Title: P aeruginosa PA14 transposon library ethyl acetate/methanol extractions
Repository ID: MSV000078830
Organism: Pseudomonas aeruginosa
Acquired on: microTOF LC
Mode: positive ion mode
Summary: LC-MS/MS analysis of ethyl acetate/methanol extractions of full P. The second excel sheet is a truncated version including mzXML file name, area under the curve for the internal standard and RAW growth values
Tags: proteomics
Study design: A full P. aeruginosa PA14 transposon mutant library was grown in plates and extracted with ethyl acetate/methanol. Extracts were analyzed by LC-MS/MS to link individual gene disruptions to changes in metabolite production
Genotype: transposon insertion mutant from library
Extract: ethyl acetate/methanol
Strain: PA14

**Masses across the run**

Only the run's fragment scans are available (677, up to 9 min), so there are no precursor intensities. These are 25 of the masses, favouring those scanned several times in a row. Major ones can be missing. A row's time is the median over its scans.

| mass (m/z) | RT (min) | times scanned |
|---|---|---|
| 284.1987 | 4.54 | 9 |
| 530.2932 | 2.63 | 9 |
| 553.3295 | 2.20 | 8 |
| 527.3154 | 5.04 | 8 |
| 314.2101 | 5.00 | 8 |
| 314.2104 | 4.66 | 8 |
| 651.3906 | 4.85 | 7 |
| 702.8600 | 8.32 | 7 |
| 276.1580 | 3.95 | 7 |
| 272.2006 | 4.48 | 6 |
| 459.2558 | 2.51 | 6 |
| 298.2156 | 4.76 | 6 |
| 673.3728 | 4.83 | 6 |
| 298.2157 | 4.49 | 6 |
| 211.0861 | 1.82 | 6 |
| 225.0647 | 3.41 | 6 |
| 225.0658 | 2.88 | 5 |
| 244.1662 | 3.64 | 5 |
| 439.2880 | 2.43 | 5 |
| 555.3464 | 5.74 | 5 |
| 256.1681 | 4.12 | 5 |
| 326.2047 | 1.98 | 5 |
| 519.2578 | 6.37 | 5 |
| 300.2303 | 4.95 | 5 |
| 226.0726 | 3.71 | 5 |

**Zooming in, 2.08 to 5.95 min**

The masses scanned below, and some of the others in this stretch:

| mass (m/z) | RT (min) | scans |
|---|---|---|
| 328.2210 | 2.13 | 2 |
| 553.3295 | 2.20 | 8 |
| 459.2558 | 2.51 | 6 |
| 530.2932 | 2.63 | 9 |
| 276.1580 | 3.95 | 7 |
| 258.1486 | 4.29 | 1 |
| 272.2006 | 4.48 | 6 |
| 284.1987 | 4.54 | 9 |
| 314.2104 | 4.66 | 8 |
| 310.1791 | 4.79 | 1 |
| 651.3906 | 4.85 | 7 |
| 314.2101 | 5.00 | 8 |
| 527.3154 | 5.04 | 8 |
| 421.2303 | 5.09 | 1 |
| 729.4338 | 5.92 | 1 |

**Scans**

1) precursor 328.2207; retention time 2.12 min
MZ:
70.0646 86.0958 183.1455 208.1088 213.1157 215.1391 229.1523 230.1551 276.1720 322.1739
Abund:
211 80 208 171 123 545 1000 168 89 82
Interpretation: C16H30N3O4+; most likely C16H29N3O4 as [M+H]+. No structure assigned.
Assigned peaks: 276.1720 C15H22N3O2+; 229.1523 C11H21N2O3+ loss of C5H9NO; 215.1391 C10H19N2O3+; 86.0958 C5H12N+; 70.0646 C4H8N+
Possible structures for C16H29N3O4 [M+H]+ (probability): Diprotin B, CC(C)CC(NC(=O)C1CCCN1C(=O)C(N)C(C)C)C(=O)O 9%; CCC(C)C(NC(=O)C1CCCN1C(=O)C(N)C(C)C)C(=O)O 5%; Ile-Pro-Val, CCC(C)C(N)C(=O)N1CCCC1C(=O)NC(C(=O)O)C(C)C 4%; other 82%

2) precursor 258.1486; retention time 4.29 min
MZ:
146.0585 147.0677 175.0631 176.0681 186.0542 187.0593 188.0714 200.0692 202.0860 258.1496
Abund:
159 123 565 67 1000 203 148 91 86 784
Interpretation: C16H20NO2+; most likely C16H19NO2 as [M+H]+. No structure assigned.
Assigned peaks: 258.1496 C16H20NO2+ precursor; 202.0860 C12H12NO2+ loss of C4H8; 200.0692 C12H10NO2+ loss of C4H10; 188.0714 C11H10NO2+ loss of C5H10; 186.0542 C11H8NO2+ loss of C5H12; 146.0585 C9H8NO+
Possible structures for C16H19NO2 [M+H]+ (probability): CCCCCC=Cc1[nH]c2ccccc2c(=O)c1O (in silico) 11%; 3-[(E)-hept-2-enyl]-1-hydroxyquinolin-4-one, CCCCC=CCc1cn(O)c2ccccc2c1=O 10%; other 79%

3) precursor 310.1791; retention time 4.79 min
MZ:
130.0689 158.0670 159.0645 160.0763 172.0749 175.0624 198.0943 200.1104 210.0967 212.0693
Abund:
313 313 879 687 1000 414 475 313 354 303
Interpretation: C18H25NNaO2+; most likely C18H25NO2 as [M+Na]+. No structure assigned. Another ion of the same compound would help confirm this.
Assigned peaks: 212.0693 C11H11NNaO2+ loss of C7H14; 160.0763 C10H10NO+

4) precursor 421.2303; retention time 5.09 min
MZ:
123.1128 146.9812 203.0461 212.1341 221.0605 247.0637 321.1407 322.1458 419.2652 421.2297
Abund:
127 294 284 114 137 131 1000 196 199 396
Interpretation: [M+Na]+ of C18H39O7P: Tri(butoxyethyl)phosphate, CCCCOCCOP(=O)(OCCOCCCC)OCCOCCCC, or an isomer much like it. Likely class: Organic phosphoric acids and derivatives.
Assigned peaks: 421.2297 C18H39NaO7P+ precursor; 321.1407 C12H27NaO6P+; 146.9812 C2H5NaO4P+
Possible structures for C18H39O7P [M+Na]+ (probability): Tri(butoxyethyl)phosphate, CCCCOCCOP(=O)(OCCOCCCC)OCCOCCCC 50%; other 50%

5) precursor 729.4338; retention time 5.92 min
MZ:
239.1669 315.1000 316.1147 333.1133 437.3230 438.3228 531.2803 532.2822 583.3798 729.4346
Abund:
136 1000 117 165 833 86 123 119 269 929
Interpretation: C36H66NaO13+; most likely C36H66O13 as [M+Na]+. No structure assigned.
Assigned peaks: 729.4346 C36H66NaO13+ precursor; 583.3798 C30H56NaO9+; 239.1669 C14H23O3+
Possible structures for C36H66O13 [M+Na]+ (probability): CCCCCCCCCCCC(CC(=O)OC(CCCCCCC)CC(=O)O)OC1OC(C)C(O)C(O)C1OC1OC(C)C(O)C(O)C1O (in silico) 19%; other 81%

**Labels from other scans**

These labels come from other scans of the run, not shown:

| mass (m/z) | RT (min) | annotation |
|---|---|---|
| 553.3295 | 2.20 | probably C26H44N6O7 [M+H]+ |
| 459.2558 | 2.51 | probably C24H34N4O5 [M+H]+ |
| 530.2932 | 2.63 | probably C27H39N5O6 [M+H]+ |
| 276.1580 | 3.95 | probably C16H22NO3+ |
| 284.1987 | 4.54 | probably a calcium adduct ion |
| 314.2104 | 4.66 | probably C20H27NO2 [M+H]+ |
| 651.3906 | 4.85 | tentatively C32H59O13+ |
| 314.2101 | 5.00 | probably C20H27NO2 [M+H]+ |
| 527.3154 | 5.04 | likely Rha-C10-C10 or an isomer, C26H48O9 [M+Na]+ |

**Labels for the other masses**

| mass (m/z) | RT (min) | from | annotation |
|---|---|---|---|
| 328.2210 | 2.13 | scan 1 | probably C16H29N3O4 [M+H]+ |
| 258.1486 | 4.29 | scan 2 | probably C16H19NO2 [M+H]+ |
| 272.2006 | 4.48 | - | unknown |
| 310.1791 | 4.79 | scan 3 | probably C18H25NO2 [M+Na]+ |
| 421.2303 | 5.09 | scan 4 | Tri(butoxyethyl)phosphate or an isomer, C18H39O7P [M+Na]+, usually a lab contaminant |
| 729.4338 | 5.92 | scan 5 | probably C36H66O13 [M+Na]+ |